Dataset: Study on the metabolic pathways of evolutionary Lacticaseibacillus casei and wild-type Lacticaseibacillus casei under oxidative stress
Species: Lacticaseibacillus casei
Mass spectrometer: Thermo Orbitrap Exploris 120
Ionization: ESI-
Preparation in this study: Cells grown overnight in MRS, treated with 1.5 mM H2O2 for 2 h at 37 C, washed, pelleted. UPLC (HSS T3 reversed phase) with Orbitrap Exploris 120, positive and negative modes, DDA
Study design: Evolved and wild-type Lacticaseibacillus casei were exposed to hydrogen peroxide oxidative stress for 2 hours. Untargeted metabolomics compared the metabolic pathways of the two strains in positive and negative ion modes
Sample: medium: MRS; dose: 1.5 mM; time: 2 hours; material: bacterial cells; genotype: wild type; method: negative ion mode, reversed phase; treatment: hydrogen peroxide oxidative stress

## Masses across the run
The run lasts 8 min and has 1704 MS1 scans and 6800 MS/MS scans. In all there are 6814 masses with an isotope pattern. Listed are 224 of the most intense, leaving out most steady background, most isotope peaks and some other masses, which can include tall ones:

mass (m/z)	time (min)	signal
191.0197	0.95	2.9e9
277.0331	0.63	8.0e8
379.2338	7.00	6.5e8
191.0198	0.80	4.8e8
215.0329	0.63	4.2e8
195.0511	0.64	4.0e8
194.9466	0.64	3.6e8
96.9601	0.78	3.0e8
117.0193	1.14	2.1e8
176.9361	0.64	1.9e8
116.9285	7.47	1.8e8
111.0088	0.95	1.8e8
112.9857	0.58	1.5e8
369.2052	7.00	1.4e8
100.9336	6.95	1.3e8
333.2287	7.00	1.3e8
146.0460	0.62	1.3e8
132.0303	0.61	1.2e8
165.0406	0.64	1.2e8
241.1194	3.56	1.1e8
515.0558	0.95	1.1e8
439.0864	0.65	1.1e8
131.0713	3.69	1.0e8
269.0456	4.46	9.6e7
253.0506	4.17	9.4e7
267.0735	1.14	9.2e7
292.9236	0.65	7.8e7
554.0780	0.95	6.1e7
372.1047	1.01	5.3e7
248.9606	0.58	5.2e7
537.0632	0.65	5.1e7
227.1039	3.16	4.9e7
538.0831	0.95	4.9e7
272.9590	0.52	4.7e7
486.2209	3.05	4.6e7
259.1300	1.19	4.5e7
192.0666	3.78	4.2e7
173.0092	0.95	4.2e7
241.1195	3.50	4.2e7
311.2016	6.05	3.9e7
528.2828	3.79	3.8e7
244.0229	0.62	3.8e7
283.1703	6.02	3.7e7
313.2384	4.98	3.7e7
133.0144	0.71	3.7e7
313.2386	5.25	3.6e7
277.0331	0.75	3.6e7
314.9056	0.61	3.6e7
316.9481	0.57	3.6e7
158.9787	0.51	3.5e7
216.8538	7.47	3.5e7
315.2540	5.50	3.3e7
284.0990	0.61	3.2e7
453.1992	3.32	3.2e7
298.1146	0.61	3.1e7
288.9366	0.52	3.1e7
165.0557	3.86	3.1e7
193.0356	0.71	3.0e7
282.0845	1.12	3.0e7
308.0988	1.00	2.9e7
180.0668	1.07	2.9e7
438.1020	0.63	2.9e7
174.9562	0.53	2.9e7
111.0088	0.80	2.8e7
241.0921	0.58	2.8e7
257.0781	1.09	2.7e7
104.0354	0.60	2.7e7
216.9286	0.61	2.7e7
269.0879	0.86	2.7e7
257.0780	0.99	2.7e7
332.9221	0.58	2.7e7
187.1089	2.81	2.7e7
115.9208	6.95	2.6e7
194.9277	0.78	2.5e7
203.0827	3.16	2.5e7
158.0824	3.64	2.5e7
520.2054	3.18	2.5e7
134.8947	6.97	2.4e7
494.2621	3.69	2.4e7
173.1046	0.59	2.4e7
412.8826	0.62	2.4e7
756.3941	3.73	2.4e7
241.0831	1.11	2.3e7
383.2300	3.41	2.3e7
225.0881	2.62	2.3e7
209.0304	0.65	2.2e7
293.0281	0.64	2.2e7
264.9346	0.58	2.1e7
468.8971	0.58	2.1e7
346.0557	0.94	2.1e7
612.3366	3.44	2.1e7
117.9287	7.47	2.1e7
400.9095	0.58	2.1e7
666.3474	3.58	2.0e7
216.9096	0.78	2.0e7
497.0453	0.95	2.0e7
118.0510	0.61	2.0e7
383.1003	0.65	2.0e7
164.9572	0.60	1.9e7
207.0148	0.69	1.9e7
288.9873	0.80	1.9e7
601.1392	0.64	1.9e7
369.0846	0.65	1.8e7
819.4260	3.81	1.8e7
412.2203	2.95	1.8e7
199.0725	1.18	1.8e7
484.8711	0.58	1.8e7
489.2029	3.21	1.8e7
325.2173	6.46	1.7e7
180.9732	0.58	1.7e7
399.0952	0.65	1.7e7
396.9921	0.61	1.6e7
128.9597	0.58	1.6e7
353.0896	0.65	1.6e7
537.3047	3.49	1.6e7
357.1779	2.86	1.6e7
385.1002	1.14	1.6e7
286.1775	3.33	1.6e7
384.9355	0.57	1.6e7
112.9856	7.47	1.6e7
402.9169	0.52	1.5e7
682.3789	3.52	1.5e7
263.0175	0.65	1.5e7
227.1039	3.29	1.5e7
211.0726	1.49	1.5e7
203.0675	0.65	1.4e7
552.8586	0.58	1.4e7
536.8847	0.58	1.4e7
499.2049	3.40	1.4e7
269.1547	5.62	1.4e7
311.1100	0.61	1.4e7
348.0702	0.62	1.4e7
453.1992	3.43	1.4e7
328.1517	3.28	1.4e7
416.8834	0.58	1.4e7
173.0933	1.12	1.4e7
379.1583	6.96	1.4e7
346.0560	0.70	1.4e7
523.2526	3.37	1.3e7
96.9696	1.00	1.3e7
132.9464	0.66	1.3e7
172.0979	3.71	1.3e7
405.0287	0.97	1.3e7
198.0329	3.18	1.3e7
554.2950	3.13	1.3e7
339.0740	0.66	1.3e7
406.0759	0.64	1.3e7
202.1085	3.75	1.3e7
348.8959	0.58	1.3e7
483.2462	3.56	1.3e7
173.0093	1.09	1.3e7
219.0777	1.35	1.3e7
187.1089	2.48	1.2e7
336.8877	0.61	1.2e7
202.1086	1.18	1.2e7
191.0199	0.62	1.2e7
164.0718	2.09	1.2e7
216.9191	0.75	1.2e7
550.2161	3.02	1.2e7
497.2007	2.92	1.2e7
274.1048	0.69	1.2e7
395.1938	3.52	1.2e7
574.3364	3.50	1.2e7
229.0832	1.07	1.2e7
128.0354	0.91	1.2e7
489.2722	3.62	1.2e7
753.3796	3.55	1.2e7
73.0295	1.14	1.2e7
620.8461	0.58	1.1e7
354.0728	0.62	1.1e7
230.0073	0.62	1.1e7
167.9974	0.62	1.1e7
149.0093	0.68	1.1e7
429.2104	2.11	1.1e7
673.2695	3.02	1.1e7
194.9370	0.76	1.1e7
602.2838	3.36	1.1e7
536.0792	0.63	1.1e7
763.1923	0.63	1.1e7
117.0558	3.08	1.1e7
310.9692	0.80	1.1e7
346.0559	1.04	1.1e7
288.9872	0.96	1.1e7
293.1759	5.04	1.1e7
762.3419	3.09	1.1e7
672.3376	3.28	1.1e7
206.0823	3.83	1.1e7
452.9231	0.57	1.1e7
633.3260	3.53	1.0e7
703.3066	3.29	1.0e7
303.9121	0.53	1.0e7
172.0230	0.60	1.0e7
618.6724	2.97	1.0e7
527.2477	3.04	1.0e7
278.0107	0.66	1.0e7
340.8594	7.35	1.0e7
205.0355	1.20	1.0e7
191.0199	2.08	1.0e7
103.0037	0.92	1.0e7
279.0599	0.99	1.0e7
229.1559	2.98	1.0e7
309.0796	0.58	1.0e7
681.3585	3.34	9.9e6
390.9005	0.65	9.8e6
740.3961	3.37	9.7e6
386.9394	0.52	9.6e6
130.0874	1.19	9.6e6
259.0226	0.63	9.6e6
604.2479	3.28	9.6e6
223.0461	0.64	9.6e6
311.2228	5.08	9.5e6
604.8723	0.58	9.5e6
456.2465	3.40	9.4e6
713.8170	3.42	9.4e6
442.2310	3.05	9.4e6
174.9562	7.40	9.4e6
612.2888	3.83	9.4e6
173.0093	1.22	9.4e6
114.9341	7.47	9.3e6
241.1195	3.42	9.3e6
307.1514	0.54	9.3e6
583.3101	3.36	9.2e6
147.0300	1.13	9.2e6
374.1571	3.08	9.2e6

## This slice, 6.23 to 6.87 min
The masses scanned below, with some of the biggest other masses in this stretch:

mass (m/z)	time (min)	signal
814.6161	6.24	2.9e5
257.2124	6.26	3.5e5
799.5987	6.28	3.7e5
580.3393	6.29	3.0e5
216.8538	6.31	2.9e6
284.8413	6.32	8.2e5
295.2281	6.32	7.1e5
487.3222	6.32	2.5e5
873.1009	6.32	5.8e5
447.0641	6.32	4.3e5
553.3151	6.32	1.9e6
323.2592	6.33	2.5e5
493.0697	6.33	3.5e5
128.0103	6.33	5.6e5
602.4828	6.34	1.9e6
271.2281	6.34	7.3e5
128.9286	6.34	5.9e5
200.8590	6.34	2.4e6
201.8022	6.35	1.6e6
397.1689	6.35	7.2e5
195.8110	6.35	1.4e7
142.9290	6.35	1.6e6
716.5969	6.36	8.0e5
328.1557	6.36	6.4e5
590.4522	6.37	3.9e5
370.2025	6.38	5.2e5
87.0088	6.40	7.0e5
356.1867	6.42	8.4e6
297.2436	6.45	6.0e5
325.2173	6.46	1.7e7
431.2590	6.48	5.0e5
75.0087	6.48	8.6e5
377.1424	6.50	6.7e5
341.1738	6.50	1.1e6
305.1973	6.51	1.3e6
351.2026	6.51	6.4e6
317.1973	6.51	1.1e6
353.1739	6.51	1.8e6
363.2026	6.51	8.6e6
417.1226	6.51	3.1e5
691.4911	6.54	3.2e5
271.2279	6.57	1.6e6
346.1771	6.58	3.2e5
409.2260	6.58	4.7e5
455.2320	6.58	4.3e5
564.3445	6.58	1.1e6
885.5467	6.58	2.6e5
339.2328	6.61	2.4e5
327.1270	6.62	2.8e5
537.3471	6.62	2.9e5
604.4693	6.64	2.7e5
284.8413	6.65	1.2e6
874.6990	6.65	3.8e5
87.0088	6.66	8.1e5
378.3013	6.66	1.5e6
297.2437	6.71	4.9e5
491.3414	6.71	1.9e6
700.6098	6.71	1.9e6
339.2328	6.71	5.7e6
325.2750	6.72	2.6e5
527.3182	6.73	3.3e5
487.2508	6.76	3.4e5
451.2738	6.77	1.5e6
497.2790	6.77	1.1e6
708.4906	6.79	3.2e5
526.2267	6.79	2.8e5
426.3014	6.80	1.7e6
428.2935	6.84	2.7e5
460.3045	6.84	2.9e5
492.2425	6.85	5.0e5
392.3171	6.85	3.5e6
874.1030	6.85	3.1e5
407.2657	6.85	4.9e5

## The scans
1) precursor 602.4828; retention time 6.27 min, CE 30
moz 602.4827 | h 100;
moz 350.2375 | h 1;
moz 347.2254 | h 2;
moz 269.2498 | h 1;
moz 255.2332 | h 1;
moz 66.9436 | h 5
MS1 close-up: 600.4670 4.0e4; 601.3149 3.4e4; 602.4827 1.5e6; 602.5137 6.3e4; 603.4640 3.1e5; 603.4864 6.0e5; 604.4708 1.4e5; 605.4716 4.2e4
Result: Ion formula probably C34H68NO5S-.

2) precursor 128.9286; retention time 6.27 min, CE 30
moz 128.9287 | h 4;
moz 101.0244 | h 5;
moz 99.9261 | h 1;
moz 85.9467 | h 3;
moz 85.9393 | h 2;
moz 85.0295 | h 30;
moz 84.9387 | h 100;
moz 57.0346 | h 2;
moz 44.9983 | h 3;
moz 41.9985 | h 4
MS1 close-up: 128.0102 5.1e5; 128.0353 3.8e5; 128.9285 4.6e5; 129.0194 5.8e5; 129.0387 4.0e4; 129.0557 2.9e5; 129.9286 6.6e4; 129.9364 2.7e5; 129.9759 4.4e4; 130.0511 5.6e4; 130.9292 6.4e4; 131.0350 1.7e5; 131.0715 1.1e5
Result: Reads as inorganic or metal-containing ion. The spectrum may be mixed.

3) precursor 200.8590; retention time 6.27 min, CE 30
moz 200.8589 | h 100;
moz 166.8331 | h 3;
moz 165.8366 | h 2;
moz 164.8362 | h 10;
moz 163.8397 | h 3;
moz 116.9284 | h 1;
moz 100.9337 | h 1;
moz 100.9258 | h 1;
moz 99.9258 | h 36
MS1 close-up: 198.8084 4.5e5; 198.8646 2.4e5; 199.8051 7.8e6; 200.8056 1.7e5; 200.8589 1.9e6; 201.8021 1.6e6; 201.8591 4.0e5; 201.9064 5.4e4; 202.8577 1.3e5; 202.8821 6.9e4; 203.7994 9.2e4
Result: Reads as inorganic or metal-containing ion.

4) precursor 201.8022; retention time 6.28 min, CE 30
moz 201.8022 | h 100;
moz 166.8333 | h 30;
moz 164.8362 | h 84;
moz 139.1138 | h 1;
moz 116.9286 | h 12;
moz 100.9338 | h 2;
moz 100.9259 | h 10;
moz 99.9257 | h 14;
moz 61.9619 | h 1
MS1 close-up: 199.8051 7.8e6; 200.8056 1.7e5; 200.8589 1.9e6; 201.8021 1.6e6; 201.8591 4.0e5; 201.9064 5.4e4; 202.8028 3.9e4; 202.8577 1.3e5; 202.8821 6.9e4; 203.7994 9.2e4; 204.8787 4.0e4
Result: Reads as inorganic or metal-containing ion.

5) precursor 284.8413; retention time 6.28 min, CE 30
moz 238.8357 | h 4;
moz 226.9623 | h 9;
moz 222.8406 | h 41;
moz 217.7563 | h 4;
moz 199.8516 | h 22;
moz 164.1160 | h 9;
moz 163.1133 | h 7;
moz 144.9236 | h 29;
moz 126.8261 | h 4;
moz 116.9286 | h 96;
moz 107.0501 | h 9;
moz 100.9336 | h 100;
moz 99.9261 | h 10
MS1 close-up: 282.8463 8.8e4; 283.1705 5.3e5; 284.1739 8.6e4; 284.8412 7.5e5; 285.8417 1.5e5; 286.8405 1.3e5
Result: Reads as inorganic or metal-containing ion.

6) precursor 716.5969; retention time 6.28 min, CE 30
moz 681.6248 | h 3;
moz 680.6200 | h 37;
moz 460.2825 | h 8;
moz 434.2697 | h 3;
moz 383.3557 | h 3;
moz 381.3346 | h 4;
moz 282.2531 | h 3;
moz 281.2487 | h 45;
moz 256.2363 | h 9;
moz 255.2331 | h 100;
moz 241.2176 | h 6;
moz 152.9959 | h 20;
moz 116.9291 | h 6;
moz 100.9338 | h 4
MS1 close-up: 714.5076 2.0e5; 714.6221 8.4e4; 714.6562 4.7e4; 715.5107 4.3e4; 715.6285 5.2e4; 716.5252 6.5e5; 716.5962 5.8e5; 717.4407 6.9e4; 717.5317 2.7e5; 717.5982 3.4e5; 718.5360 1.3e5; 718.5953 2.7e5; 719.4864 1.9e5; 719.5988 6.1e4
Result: Likely formula C42H83NO5 ([M+Cl]-, ion C42H83ClNO5-). The spectrum may be mixed.
Peaks:
680.6200 C42H82NO5- (loss of HCl)
281.2487 C18H33O2-
255.2331 C16H31O2-
241.2176 C15H29O2-
152.9959 C4H6ClO4-

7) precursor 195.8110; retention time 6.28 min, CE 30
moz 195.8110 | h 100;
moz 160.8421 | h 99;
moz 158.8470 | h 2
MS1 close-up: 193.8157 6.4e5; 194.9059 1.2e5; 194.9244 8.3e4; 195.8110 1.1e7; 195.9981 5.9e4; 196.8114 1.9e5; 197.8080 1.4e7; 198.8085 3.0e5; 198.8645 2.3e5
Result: Reads as inorganic or metal-containing ion.

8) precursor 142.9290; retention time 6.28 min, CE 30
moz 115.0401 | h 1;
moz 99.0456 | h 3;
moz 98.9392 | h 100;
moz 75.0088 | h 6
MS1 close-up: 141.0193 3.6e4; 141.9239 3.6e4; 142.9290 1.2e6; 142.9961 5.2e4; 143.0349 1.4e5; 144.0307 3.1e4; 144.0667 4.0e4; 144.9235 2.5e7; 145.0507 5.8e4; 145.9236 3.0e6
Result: Reads as inorganic or metal-containing ion.

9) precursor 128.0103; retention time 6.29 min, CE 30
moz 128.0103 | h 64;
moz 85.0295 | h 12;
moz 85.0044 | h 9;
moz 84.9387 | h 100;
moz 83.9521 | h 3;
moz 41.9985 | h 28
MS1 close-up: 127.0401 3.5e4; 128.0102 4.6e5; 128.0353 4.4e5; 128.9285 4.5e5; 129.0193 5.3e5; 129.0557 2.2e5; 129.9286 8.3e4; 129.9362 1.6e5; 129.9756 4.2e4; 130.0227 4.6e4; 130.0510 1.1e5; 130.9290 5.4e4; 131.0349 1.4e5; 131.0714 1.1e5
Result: Composition C3H2N3O3-; not identified further. A better scan would help confirm this.

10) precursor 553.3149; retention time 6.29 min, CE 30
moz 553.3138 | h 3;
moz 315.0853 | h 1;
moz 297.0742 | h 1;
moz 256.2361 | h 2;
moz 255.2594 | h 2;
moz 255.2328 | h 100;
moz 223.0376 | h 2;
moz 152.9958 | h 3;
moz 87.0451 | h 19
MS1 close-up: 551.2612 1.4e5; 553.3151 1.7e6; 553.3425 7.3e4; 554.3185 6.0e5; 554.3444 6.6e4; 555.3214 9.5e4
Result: Ion formula probably C26H50O10P-.
Peaks:
553.3138 precursor
255.2328 C16H31O2-
87.0451 C4H7O2-

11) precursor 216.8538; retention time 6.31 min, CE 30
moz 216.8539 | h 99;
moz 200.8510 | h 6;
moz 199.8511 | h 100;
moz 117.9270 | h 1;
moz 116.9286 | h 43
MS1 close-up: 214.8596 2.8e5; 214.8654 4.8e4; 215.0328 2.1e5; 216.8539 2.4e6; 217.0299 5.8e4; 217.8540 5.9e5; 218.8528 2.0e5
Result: Reads as inorganic or metal-containing ion.

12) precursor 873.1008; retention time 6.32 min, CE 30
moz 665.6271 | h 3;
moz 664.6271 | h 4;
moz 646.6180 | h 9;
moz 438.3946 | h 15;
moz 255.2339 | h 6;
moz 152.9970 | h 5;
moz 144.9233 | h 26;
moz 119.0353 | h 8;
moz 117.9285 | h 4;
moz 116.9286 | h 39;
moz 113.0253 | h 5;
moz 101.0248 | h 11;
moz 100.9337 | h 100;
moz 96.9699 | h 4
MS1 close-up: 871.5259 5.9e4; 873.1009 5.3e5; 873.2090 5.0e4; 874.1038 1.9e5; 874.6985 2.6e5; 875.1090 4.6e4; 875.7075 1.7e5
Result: Fragments with one fitting formula: 119.0353 C4H7O4-, 101.0248 C4H5O3-. Formula: undetermined. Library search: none.

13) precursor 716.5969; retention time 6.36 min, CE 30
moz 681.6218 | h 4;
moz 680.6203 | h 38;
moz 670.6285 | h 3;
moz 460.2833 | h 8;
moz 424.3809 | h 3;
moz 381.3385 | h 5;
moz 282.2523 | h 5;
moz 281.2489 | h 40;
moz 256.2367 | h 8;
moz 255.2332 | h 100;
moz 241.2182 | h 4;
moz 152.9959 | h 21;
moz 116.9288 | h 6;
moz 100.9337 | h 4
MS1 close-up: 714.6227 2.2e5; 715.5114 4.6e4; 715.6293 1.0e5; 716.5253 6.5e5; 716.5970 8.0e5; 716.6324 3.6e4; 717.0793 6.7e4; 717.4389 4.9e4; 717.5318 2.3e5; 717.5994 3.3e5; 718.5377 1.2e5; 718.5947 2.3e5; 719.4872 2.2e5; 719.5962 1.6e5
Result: Likely formula C42H83NO5 ([M+Cl]-, ion C42H83ClNO5-).
Peaks:
680.6203 C42H82NO5- (loss of HCl)
381.3385 C24H45O3-
281.2489 C18H33O2-
255.2332 C16H31O2-
152.9959 C4H6ClO4-

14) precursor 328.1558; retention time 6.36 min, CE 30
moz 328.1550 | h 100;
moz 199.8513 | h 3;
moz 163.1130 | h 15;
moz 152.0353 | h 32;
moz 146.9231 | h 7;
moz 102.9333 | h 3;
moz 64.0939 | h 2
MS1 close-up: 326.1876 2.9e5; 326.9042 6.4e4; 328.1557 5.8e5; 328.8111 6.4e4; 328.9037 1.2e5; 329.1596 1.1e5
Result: Likely formula C19H23NO4 ([M-H]-, ion C19H22NO4-).
Peaks:
328.1550 precursor
163.1130 C11H15O-
152.0353 C7H6NO3-

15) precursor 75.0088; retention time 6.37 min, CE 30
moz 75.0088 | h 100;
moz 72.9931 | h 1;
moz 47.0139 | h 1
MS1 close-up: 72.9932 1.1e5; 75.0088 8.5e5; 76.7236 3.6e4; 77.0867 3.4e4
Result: Likely formula C2H4O3 ([M-H]-, ion C2H3O3-). A better scan would help confirm this.
Structure candidates for C2H4O3 [M-H]-, most likely first:
Glycolic acid, O=C(O)CO (0.44)
Peracetic acid, CC(=O)OO (0.10)
oxirane-2,2-diol, OC1(O)CO1 (0.05)
something else (0.41)
Peaks:
75.0088 precursor
47.0139 CH3O2- (loss of CO)

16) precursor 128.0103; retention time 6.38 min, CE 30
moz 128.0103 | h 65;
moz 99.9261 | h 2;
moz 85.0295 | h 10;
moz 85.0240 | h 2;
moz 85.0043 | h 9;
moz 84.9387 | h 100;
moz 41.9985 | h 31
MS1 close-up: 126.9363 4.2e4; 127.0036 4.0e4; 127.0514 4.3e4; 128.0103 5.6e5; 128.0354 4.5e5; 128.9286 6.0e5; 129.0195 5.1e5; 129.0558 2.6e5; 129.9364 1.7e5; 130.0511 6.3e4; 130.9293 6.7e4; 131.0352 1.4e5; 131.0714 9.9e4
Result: Composition C3H2N3O3-; not identified further. A better scan would help confirm this.

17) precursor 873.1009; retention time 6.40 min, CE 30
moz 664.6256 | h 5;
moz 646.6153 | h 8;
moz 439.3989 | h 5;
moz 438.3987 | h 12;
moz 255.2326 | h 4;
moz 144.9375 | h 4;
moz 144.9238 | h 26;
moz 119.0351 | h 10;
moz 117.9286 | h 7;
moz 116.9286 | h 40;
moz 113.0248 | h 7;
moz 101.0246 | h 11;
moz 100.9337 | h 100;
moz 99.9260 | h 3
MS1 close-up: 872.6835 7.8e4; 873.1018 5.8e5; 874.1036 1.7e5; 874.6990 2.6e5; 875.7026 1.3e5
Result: Fragments with one fitting formula: 119.0351 C4H7O4-, 113.0248 C5H5O3-, 101.0246 C4H5O3-. Formula: undetermined. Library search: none.

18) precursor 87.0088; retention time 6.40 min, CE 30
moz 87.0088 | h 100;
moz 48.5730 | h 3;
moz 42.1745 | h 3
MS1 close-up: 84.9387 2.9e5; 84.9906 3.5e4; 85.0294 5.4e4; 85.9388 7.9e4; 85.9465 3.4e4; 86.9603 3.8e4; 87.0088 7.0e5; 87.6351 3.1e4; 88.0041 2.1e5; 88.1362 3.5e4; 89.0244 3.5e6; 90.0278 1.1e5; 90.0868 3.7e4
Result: Composition C3H3O3-; not identified further. A better scan would help confirm this.

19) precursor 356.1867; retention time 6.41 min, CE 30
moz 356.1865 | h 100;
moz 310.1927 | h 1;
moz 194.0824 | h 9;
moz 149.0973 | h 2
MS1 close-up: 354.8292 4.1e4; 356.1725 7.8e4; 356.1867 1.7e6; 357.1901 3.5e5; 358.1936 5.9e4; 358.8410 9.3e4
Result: Ion formula probably C21H26NO4-.
Peaks:
356.1865 precursor
194.0824 C10H12NO3-
149.0973 C10H13O-

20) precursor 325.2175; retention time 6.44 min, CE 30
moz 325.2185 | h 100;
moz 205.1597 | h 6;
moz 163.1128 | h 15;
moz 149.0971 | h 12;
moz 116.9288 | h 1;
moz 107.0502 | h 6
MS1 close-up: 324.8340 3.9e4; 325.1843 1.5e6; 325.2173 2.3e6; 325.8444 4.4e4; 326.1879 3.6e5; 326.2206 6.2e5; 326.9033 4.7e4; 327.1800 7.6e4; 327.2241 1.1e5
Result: Likely formula C22H30O2 ([M-H]-, ion C22H29O2-). Class: Benzene and substituted derivatives.
Structure candidates for C22H30O2 [M-H]-, most likely first:
Cc1cc(Cc2cc(C)cc(C(C)(C)C)c2O)c(O)c(C(C)C)c1 (0.15)
2,4-ditert-butyl-6-[(2-hydroxy-5-methylphenyl)methyl]phenol, Cc1ccc(O)c(Cc2cc(C(C)(C)C)cc(C(C)(C)C)c2O)c1 (0.06)
2,6-ditert-butyl-4-[(2-hydroxy-5-methylphenyl)methyl]phenol, Cc1ccc(O)c(Cc2cc(C(C)(C)C)c(O)c(C(C)(C)C)c2)c1 (0.03)
something else (0.76)
Peaks:
325.2185 precursor
205.1597 C14H21O-
163.1128 C11H15O-
149.0971 C10H13O-
107.0502 C7H7O-

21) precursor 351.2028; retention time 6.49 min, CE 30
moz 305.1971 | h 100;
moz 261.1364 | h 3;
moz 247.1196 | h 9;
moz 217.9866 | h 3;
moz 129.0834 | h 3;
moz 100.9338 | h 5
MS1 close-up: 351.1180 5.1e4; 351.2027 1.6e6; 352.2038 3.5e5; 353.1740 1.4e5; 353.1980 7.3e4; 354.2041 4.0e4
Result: Composition C16H31O8-; not identified further.
Peaks:
305.1971 C15H29O6- (loss of CH2O2)
247.1196 C11H19O6-

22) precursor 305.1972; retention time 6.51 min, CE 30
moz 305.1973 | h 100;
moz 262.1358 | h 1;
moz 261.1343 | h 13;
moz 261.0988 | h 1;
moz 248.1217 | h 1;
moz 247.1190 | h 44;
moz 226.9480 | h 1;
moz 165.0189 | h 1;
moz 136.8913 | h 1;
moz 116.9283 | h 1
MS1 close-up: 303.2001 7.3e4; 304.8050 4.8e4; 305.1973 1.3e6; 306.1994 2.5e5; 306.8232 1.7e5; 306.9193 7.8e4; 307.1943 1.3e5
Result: Appears at about the same time as scan 21, and together they fit one molecule, C15H30O6, as [M+HCOO]- there and [M-H]- here. So this ion is probably C15H29O6-.
Peaks:
305.1973 precursor
261.1343 C12H21O6- (loss of C3H8)
247.1190 C11H19O6- (loss of C4H10)

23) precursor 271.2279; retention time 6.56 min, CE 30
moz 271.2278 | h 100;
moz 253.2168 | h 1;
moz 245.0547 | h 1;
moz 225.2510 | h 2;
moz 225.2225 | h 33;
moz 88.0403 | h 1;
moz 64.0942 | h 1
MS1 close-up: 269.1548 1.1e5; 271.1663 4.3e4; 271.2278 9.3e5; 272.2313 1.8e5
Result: Composition C16H31O3-; not identified further. Class: Fatty Acyls.
Peaks:
271.2278 precursor
225.2225 C15H29O- (loss of CH2O2)

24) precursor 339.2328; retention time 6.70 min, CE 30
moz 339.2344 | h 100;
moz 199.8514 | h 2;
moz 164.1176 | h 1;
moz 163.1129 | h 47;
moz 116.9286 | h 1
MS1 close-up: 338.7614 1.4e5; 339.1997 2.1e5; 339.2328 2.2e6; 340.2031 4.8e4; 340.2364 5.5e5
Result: Likely formula C23H32O2 ([M-H]-, ion C23H31O2-). Class: Benzene and substituted derivatives.
Structure candidates for C23H32O2 [M-H]-, most likely first:
2,2`-Methylenebis(6-tert-butyl-p-cresol), Cc1cc(Cc2cc(C)cc(C(C)(C)C)c2O)c(O)c(C(C)(C)C)c1 (0.43)
Cc1ccc(Cc2ccc(C)c(C(C)(C)C)c2O)c(O)c1C(C)(C)C (0.05)
Cc1cc(O)c(C(C)(C)C)cc1Cc1cc(C(C)(C)C)c(O)cc1C (0.03)
something else (0.49)
Peaks:
339.2344 precursor
163.1129 C11H15O-

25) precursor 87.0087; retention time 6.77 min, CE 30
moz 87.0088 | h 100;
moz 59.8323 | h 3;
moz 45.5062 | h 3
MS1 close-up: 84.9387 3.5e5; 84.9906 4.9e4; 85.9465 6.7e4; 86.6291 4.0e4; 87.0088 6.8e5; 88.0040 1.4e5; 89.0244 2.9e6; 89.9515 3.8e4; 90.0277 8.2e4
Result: Composition C3H3O3-; not identified further. A better scan would help confirm this.

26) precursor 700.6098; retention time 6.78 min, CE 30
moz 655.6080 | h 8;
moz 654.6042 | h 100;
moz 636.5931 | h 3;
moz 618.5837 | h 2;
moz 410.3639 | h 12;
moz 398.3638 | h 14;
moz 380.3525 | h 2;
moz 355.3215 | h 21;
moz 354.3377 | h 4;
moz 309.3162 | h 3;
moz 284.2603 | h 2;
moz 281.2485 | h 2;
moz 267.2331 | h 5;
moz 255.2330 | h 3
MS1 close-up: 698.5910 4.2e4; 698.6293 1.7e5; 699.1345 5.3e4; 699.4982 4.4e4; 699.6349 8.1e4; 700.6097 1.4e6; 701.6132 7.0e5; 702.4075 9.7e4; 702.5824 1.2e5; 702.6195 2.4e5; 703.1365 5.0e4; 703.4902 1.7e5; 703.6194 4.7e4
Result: Composition C41H82NO7-; not identified further. Class: Sphingolipids.
Peaks:
654.6042 C40H80NO5- (loss of CH2O2)
410.3639 C25H48NO3-
398.3638 C24H48NO3-
355.3215 C22H43O3-
354.3377 C22H44NO2-
267.2331 C17H31O2-

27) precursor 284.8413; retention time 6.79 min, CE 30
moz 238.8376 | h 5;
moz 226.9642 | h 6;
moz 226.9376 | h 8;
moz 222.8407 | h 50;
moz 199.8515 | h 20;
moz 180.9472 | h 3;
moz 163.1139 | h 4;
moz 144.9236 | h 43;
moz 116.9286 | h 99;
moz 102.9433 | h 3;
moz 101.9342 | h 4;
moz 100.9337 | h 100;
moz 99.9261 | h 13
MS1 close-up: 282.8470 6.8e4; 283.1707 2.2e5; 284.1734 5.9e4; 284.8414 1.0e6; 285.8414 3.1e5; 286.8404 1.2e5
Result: Reads as inorganic or metal-containing ion.

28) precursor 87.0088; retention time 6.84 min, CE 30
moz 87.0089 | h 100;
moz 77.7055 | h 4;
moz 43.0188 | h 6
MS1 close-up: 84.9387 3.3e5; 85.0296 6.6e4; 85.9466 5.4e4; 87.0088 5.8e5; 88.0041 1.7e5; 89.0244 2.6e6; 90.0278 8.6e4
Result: Composition C3H3O3-; not identified further. A better scan would help confirm this.
Peaks:
87.0089 precursor
43.0188 C2H3O- (loss of CO2)

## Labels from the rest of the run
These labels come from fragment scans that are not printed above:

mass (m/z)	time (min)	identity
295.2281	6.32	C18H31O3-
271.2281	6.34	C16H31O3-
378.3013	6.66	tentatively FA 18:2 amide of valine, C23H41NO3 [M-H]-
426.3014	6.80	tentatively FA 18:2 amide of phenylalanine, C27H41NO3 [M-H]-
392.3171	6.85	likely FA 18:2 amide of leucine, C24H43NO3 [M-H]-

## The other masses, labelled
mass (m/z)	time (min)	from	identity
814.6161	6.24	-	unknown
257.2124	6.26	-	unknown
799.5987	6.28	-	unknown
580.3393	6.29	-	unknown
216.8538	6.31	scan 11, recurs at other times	probably an inorganic or metal-containing ion (perhaps background, or a peak's tail)
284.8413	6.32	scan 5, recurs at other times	probably an inorganic or metal-containing ion (perhaps background, or a peak's tail)
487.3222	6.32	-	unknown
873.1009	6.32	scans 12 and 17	unknown
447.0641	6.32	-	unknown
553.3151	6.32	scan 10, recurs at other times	tentatively C26H50O10P- (perhaps background, or a peak's tail)
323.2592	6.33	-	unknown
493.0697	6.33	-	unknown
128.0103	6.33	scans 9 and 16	probably C3H2N3O3-
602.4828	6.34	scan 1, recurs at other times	tentatively C34H68NO5S- (perhaps background, or a peak's tail)
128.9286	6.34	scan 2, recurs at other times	probably an inorganic or metal-containing ion (perhaps background, or a peak's tail)
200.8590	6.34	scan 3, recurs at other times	probably an inorganic or metal-containing ion (perhaps background, or a peak's tail)
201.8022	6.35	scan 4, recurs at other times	probably an inorganic or metal-containing ion (perhaps background, or a peak's tail)
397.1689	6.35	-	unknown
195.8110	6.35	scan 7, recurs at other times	probably an inorganic or metal-containing ion (perhaps background, or a peak's tail)
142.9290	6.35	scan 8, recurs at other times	probably an inorganic or metal-containing ion (perhaps background, or a peak's tail)
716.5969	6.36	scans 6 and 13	probably C42H83NO5 [M+Cl]- (the spectrum may be mixed)
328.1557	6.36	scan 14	probably C19H23NO4 [M-H]-
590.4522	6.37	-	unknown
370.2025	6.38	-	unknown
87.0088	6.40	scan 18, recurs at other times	probably C3H3O3- (perhaps background, or a peak's tail)
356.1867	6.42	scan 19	tentatively C21H26NO4-
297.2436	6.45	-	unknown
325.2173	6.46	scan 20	probably C22H30O2 [M-H]-
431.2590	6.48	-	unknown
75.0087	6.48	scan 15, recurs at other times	probably C2H4O3 [M-H]- (perhaps background, or a peak's tail)
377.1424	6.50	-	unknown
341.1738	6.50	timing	probably [M+Cl]- of the molecule that gives 351.2026 (C15H30O6)
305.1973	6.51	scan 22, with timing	probably [M-H]- of the molecule that gives 351.2026 (C15H30O6)
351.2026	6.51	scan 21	C16H31O8-, which with 305.1973 and 341.1738 fits [M+HCOO]- of C15H30O6
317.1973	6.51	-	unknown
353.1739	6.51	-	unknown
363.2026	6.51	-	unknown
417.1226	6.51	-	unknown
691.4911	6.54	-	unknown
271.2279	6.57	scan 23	C16H31O3-
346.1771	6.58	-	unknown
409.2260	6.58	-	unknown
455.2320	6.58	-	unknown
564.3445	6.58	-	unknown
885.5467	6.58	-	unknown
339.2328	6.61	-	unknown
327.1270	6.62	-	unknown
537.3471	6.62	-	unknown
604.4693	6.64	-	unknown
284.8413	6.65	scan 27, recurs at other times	probably an inorganic or metal-containing ion (perhaps background, or a peak's tail)
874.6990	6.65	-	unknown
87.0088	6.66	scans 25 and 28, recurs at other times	probably C3H3O3- (perhaps background, or a peak's tail)
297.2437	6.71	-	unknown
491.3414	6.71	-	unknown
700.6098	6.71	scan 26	C41H82NO7-
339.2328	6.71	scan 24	probably C23H32O2 [M-H]-
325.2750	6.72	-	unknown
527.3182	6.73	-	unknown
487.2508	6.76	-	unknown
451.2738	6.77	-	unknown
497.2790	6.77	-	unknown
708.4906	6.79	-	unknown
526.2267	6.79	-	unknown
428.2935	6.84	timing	probably [M+Cl]- of the molecule that gives 392.3171 (likely FA 18:2 amide of leucine)
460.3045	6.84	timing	probably [M-H+HCOONa]- of the molecule that gives 392.3171 (likely FA 18:2 amide of leucine)
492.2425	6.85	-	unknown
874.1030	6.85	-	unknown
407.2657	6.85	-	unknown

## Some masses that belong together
- At 6.51 min, 3 masses probably come from one molecule, C15H30O6: 351.2026 [M+HCOO]-, 305.1973 [M-H]- and 341.1738 [M+Cl]-.
- At 6.85 min, 3 masses probably come from one molecule, likely FA 18:2 amide of leucine (C24H43NO3): 392.3171 [M-H]-, 428.2935 [M+Cl]- and 460.3045 [M-H+HCOONa]-.